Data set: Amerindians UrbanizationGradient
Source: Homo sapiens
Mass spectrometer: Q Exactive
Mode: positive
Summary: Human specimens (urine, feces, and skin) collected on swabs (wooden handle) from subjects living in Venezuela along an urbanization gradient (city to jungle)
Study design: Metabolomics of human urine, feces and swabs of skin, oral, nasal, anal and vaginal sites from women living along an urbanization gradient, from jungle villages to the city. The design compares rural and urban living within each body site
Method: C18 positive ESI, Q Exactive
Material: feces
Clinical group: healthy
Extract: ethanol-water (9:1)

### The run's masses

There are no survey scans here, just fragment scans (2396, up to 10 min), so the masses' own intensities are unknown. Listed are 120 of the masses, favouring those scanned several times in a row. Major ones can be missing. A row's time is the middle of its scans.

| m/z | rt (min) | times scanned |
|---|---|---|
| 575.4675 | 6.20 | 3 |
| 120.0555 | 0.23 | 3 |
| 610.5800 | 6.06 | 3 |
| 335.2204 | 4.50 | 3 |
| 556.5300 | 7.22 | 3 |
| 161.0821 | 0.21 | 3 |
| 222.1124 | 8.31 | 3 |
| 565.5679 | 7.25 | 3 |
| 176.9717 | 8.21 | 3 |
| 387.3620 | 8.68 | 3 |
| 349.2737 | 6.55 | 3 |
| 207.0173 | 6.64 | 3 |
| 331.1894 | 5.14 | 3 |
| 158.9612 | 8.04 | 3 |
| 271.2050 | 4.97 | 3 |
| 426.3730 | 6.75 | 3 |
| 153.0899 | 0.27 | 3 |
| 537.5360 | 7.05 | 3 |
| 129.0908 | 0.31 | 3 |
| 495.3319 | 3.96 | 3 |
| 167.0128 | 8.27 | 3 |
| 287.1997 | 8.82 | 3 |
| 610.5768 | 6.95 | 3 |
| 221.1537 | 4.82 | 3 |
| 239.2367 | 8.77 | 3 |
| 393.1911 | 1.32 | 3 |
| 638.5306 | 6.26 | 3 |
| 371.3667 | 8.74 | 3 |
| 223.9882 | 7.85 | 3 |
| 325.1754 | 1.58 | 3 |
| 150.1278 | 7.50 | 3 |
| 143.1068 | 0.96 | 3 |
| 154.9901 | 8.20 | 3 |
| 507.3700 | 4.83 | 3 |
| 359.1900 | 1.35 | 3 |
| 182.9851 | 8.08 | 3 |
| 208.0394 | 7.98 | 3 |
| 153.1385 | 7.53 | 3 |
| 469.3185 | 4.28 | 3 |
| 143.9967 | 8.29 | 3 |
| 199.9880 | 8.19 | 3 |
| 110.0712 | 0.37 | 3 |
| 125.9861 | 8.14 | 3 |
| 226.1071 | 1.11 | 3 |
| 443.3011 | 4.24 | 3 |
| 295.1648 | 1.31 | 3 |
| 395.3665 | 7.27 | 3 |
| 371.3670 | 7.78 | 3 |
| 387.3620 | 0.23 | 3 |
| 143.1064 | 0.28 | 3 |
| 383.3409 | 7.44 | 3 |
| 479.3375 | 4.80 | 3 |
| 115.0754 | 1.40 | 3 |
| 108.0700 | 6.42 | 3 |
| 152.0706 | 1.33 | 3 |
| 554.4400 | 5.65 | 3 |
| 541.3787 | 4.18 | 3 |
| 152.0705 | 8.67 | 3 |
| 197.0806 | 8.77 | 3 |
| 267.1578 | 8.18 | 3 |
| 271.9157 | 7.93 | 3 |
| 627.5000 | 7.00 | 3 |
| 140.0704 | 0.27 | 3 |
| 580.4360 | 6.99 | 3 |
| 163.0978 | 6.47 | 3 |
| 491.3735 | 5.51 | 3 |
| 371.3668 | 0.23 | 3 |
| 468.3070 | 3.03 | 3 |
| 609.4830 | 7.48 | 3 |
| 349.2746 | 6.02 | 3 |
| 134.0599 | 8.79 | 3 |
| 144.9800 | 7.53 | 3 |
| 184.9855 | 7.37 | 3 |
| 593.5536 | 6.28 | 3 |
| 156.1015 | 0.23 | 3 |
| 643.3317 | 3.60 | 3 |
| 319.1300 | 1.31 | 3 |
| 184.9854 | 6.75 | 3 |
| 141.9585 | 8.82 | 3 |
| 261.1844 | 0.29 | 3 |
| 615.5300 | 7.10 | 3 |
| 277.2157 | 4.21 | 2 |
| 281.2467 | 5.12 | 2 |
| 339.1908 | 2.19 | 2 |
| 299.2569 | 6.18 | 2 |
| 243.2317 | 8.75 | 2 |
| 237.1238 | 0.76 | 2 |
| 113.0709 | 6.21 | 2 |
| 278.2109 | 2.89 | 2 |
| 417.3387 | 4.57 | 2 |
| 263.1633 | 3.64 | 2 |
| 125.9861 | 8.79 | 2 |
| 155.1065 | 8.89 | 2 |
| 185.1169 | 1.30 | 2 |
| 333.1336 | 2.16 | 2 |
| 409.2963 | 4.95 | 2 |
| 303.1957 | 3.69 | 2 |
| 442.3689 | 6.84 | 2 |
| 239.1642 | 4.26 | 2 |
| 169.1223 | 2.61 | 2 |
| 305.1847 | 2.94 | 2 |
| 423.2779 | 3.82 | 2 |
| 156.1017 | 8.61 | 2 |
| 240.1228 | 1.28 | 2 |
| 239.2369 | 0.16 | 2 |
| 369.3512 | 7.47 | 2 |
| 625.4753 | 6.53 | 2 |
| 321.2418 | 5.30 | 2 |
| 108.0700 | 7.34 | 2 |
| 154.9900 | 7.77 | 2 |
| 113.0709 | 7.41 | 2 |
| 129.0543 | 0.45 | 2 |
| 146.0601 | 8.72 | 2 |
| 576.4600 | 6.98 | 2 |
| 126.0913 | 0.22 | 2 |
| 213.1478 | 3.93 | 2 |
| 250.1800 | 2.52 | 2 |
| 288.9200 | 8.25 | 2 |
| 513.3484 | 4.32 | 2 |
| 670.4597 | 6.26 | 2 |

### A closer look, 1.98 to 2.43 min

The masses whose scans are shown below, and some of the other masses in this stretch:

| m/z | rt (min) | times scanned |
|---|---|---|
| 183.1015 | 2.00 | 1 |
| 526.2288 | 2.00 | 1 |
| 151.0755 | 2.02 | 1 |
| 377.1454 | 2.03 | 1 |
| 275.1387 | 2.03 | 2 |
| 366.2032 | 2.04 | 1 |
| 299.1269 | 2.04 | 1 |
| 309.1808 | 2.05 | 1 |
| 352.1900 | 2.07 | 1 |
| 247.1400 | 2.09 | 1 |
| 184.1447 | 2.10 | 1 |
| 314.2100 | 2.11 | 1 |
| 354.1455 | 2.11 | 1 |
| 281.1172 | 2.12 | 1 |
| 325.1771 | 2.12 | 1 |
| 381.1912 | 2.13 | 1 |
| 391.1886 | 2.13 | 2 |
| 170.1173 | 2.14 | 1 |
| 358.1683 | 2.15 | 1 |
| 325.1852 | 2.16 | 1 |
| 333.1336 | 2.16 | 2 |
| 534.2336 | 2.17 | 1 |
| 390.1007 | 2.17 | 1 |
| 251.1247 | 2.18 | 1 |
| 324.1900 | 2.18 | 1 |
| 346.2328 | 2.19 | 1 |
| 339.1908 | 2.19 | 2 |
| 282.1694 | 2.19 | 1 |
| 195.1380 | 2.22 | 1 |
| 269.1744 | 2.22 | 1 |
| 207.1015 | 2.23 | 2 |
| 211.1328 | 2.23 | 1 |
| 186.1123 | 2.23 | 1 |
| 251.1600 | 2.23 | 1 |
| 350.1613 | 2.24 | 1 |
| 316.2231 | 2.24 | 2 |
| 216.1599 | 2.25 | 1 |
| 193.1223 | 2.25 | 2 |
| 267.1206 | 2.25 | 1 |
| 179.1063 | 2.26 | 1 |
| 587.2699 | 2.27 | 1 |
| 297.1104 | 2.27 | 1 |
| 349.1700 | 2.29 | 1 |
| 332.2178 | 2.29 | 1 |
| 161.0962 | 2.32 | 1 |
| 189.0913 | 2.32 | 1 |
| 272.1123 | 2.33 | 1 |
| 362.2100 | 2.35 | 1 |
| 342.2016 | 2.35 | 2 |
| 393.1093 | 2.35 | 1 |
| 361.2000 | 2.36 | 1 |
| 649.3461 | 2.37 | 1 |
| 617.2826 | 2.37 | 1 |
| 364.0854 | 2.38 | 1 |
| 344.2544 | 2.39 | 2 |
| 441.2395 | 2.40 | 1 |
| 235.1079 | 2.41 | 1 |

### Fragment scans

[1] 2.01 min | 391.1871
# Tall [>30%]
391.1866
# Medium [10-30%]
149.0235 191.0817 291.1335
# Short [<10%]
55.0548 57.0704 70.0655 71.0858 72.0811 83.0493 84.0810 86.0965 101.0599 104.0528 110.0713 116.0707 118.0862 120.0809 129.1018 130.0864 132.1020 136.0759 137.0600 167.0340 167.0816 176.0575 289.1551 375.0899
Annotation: By mass alone: 116.0707 C5H10NO2+, 86.0965 C5H12N+, 84.0810 C5H10N+, 71.0858 C5H11+, 70.0655 C4H8N+. Often a marker: 86.0965 (leucine or isoleucine immonium), 84.0810 (lysine or pipecolate immonium), 70.0655 (proline immonium); isomers are possible. Formula candidates: C20H27N2O6+ 0.14. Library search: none.

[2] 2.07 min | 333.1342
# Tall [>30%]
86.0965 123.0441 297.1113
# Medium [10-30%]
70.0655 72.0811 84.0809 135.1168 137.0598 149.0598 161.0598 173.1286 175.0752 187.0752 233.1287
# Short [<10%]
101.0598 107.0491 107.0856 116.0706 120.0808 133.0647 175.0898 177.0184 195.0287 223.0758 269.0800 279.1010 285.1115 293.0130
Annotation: By mass alone: 135.1168 C10H15+, 86.0965 C5H12N+, 84.0809 C5H10N+, 72.0811 C4H10N+, 70.0655 C4H8N+. Often a marker: 86.0965 (leucine or isoleucine immonium); isomers are possible. Formula candidates: C19H17N4O2+ 0.51. The first would be C19H16N4O2 as [M+H]+. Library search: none.

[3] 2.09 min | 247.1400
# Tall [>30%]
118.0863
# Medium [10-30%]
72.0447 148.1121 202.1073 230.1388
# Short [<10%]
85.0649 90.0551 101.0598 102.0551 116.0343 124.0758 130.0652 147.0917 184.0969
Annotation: By mass alone: 148.1121 C10H14N+, 118.0863 C5H12NO2+, 116.0343 C4H6NO3+, 72.0447 C3H6NO+. Formula candidates: C9H19N4O4+ 0.18. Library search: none.

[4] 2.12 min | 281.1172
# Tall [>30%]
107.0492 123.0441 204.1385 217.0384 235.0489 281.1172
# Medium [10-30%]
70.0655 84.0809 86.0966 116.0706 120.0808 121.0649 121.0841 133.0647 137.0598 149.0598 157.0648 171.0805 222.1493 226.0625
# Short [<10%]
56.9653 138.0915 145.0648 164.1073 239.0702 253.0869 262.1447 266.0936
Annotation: By mass alone: 120.0808 C8H10N+, 116.0706 C5H10NO2+, 86.0966 C5H12N+, 84.0809 C5H10N+, 70.0655 C4H8N+. Often a marker: 120.0808 (phenylalanine immonium), 86.0966 (leucine or isoleucine immonium); isomers are possible. No formula scored well. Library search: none.

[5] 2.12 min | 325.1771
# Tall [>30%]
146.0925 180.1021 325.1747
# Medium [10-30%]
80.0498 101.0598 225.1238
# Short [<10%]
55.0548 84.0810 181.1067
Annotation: Tentative composition C16H25N2O5+. A better scan would help confirm this.

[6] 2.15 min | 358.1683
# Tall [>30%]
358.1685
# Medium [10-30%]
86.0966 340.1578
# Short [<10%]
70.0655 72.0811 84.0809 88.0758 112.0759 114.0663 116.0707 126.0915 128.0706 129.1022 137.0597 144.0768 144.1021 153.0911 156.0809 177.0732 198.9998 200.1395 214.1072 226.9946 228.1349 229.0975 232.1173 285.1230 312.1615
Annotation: Mass differences fit H2O to 340.1578, CH2O2 to 312.1615. By mass alone: 156.0809 C11H10N+, 88.0758 C4H10NO+, 86.0966 C5H12N+, 84.0809 C5H10N+, 70.0655 C4H8N+. Often a marker: 86.0966 (leucine or isoleucine immonium), 84.0809 (lysine or pipecolate immonium), 70.0655 (proline immonium); isomers are possible. No formula scored well. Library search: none.

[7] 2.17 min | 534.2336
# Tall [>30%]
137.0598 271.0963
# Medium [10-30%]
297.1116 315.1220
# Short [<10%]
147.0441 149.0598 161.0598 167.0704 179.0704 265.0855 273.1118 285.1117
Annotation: Ion C27H36NO10+, likely [M+NH4]+ of C27H32O10; structure open.
Ranked candidates for C27H32O10 [M+NH4]+: COc1cc(C(O)C(CO)Oc2ccc(C(O)C(CO)c3ccc(O)c(OC)c3)cc2OC)ccc1O: 44% | COc1cc(C(O)C(CO)Oc2ccc(C(O)C(CO)Oc3ccccc3OC)cc2OC)ccc1O: 6% | something else: 50%

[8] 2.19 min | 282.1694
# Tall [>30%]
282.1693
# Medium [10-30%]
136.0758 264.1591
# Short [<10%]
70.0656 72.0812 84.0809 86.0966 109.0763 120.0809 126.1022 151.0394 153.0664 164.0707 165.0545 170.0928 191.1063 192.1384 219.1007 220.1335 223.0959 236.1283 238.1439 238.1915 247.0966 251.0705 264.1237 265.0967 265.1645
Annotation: Ion C15H24NO4+, likely [M+H]+ of C15H23NO4; structure open.
Ranked candidates for C15H23NO4 [M+H]+: CCCCCCNC(Cc1ccc(O)c(O)c1)C(=O)O: 9% | CCCCCCC(=O)NCC(O)c1ccc(O)c(O)c1: 3% | something else: 88%

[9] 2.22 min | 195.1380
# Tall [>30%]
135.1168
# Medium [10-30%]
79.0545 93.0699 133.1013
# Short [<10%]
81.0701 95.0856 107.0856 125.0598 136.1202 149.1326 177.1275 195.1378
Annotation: Composition C12H19O2+; not identified further.

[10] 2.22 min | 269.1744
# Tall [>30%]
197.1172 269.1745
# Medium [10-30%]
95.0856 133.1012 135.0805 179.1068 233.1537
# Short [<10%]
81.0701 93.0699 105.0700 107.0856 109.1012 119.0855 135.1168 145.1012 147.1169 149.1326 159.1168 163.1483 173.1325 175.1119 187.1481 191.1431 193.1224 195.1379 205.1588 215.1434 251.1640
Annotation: Ion C15H25O4+, likely [M+H]+ of C15H24O4; structure open.

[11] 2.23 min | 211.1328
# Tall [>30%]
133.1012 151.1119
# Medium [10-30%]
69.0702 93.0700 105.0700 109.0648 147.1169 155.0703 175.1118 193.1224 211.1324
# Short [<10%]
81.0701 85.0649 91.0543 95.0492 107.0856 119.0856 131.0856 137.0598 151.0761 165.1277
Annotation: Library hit: Jasmonic acid; C12H18O3; [M+H]+; CCC=CCC1C(=O)CCC1CC(=O)O.

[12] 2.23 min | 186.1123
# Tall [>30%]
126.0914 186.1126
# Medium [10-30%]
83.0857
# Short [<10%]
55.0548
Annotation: Composition C9H16NO3+; not identified further.

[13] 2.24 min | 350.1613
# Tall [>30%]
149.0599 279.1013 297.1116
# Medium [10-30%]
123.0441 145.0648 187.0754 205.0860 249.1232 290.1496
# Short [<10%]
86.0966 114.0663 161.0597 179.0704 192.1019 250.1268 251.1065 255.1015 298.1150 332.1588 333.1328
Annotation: Ion C18H24NO6+, likely [M+NH4]+ of C18H20O6; structure open.

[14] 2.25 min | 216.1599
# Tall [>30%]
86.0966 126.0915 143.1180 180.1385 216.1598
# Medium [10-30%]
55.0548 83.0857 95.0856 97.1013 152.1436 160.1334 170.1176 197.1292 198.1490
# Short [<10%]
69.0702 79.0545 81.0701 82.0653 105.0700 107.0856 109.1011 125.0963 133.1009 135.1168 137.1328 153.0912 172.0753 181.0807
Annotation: Ion C11H22NO3+, likely [M+H]+ of C11H21NO3; structure open.

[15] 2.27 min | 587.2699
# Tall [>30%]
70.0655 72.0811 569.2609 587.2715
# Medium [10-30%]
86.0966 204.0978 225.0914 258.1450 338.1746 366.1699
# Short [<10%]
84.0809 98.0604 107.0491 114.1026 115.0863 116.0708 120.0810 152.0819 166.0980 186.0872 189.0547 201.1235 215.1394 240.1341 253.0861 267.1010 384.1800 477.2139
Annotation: Mass differences fit H2O to 569.2609. By mass alone: 116.0708 C5H10NO2+, 86.0966 C5H12N+, 84.0809 C5H10N+, 72.0811 C4H10N+, 70.0655 C4H8N+. Often a marker: 86.0966 (leucine or isoleucine immonium), 84.0809 (lysine or pipecolate immonium), 70.0655 (proline immonium); isomers are possible. Formula candidates: C29H39N4O9+ 0.23. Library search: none.

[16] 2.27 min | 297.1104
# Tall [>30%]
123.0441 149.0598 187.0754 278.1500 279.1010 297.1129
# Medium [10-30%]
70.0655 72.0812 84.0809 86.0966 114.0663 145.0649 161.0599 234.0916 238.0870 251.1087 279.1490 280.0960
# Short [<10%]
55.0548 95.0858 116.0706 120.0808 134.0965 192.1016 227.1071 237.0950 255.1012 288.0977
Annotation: Mass differences fit H2O to 279.1010. By mass alone: 116.0706 C5H10NO2+, 86.0966 C5H12N+, 84.0809 C5H10N+, 72.0812 C4H10N+, 70.0655 C4H8N+. Often a marker: 84.0809 (lysine or pipecolate immonium), 70.0655 (proline immonium); isomers are possible. No formula scored well. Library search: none.

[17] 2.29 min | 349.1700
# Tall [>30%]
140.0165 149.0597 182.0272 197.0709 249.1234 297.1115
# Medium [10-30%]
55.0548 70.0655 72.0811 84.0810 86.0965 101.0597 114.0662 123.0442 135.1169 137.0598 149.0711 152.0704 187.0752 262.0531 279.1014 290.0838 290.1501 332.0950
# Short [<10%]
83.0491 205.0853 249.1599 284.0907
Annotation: By mass alone: 135.1169 C10H15+, 86.0965 C5H12N+, 84.0810 C5H10N+, 70.0655 C4H8N+, 55.0548 C4H7+. Often a marker: 86.0965 (leucine or isoleucine immonium), 84.0810 (lysine or pipecolate immonium), 70.0655 (proline immonium); isomers are possible. No formula scored well. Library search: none.

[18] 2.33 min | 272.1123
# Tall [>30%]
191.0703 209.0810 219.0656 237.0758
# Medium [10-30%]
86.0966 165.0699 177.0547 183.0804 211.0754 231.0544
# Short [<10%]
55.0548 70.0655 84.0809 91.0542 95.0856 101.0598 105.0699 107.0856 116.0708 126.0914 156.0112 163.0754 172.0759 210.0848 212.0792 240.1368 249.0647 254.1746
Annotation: Mass differences fit H2O + NH3 to 237.0758. Ion C12H18NO6+, likely [M+NH4]+ of C12H14O6; structure open.

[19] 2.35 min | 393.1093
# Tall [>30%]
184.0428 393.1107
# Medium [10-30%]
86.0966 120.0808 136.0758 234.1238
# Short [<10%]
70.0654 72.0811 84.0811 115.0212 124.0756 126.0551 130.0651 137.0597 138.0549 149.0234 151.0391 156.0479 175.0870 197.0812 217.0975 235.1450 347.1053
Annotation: Tentative composition C18H21N2O6S+.

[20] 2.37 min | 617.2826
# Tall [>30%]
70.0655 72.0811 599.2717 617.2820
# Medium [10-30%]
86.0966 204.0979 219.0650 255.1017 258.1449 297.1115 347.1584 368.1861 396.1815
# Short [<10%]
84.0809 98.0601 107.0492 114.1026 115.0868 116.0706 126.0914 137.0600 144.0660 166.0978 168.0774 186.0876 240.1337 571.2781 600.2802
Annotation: Mass differences fit H2O to 599.2717, CH2O2 to 571.2781. By mass alone: 116.0706 C5H10NO2+, 86.0966 C5H12N+, 84.0809 C5H10N+, 72.0811 C4H10N+, 70.0655 C4H8N+. Often a marker: 86.0966 (leucine or isoleucine immonium), 70.0655 (proline immonium); isomers are possible. Formula candidates: C35H41N2O8+ 0.23. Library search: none.

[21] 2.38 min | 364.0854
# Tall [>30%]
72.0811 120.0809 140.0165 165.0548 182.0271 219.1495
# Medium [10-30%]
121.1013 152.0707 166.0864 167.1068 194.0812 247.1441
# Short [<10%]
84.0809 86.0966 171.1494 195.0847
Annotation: By mass alone: 120.0809 C8H10N+, 86.0966 C5H12N+, 72.0811 C4H10N+. Often a marker: 120.0809 (phenylalanine immonium); isomers are possible. Formula candidates: C17H19ClN3O2S+ 0.27. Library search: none.

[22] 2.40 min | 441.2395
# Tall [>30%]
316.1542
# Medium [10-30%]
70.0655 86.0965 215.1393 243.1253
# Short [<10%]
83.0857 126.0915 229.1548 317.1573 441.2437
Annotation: By mass alone: 86.0965 C5H12N+, 70.0655 C4H8N+. Often a marker: 70.0655 (proline immonium); isomers are possible. Formula candidates: C25H33N2O5+ 0.13. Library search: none.

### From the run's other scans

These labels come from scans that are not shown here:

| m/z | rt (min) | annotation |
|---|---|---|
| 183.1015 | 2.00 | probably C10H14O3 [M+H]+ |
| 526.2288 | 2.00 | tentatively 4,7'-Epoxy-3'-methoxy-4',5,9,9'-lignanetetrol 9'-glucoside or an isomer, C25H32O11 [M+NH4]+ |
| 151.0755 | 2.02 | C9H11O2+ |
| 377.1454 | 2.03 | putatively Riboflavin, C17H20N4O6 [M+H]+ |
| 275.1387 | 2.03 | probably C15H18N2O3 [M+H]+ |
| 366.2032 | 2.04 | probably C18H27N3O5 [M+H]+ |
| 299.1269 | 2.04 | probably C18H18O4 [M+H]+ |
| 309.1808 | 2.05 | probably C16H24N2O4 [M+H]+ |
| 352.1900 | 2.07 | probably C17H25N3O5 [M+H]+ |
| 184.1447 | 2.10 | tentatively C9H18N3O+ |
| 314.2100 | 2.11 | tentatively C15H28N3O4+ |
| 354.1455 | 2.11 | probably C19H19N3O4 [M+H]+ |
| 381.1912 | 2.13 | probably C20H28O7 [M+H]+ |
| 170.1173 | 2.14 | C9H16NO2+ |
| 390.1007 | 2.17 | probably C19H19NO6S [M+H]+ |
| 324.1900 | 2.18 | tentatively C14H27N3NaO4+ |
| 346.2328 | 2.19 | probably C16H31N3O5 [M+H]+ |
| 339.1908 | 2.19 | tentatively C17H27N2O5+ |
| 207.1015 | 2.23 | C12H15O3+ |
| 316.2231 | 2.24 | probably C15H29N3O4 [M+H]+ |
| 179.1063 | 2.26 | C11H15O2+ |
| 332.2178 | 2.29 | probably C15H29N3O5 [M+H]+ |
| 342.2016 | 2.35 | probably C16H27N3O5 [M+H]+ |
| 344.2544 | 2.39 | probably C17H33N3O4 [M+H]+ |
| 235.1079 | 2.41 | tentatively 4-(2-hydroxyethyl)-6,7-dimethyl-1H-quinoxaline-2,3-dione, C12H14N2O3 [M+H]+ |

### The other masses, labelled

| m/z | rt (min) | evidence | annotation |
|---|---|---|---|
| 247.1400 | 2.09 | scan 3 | unlabelled |
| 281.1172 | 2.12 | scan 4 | unlabelled |
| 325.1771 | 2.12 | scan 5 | tentatively C16H25N2O5+ |
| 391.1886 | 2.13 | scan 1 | unlabelled |
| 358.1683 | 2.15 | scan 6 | unlabelled |
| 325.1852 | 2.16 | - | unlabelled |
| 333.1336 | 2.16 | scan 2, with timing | probably [M+H]+ of the molecule that gives 350.1613 (C18H20O6) |
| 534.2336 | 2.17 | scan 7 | probably C27H32O10 [M+NH4]+ |
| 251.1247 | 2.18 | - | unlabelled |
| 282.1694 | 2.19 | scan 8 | probably C15H23NO4 [M+H]+ |
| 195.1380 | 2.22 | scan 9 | C12H19O2+ |
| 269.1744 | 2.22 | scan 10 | probably C15H24O4 [M+H]+ |
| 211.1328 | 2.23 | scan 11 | putatively Jasmonic acid, C12H18O3 [M+H]+ |
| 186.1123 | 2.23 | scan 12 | C9H16NO3+ |
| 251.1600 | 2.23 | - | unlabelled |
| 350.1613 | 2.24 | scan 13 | probably C18H20O6 [M+NH4]+ |
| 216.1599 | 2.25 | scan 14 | probably C11H21NO3 [M+H]+ |
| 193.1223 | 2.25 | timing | probably [M+H-H2O]+ of the molecule that gives 211.1328 (putatively Jasmonic acid) |
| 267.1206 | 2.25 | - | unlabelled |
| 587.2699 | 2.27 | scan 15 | unlabelled |
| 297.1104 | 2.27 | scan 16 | unlabelled |
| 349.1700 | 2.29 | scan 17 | unlabelled |
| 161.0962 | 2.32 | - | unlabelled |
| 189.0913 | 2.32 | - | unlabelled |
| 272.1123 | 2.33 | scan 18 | probably C12H14O6 [M+NH4]+ |
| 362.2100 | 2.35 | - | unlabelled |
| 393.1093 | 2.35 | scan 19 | tentatively C18H21N2O6S+ |
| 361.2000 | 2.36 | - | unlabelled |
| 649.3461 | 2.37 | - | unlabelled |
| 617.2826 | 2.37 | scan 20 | unlabelled |
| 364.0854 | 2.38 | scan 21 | unlabelled |
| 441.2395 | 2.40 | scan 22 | unlabelled |

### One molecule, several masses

- At 2.23 min, 2 masses probably come from one molecule, putatively Jasmonic acid (C12H18O3): 211.1328 [M+H]+ and 193.1223 [M+H-H2O]+.
- At 2.24 min, 2 masses probably come from one molecule, C18H20O6: 350.1613 [M+NH4]+ and 333.1336 [M+H]+.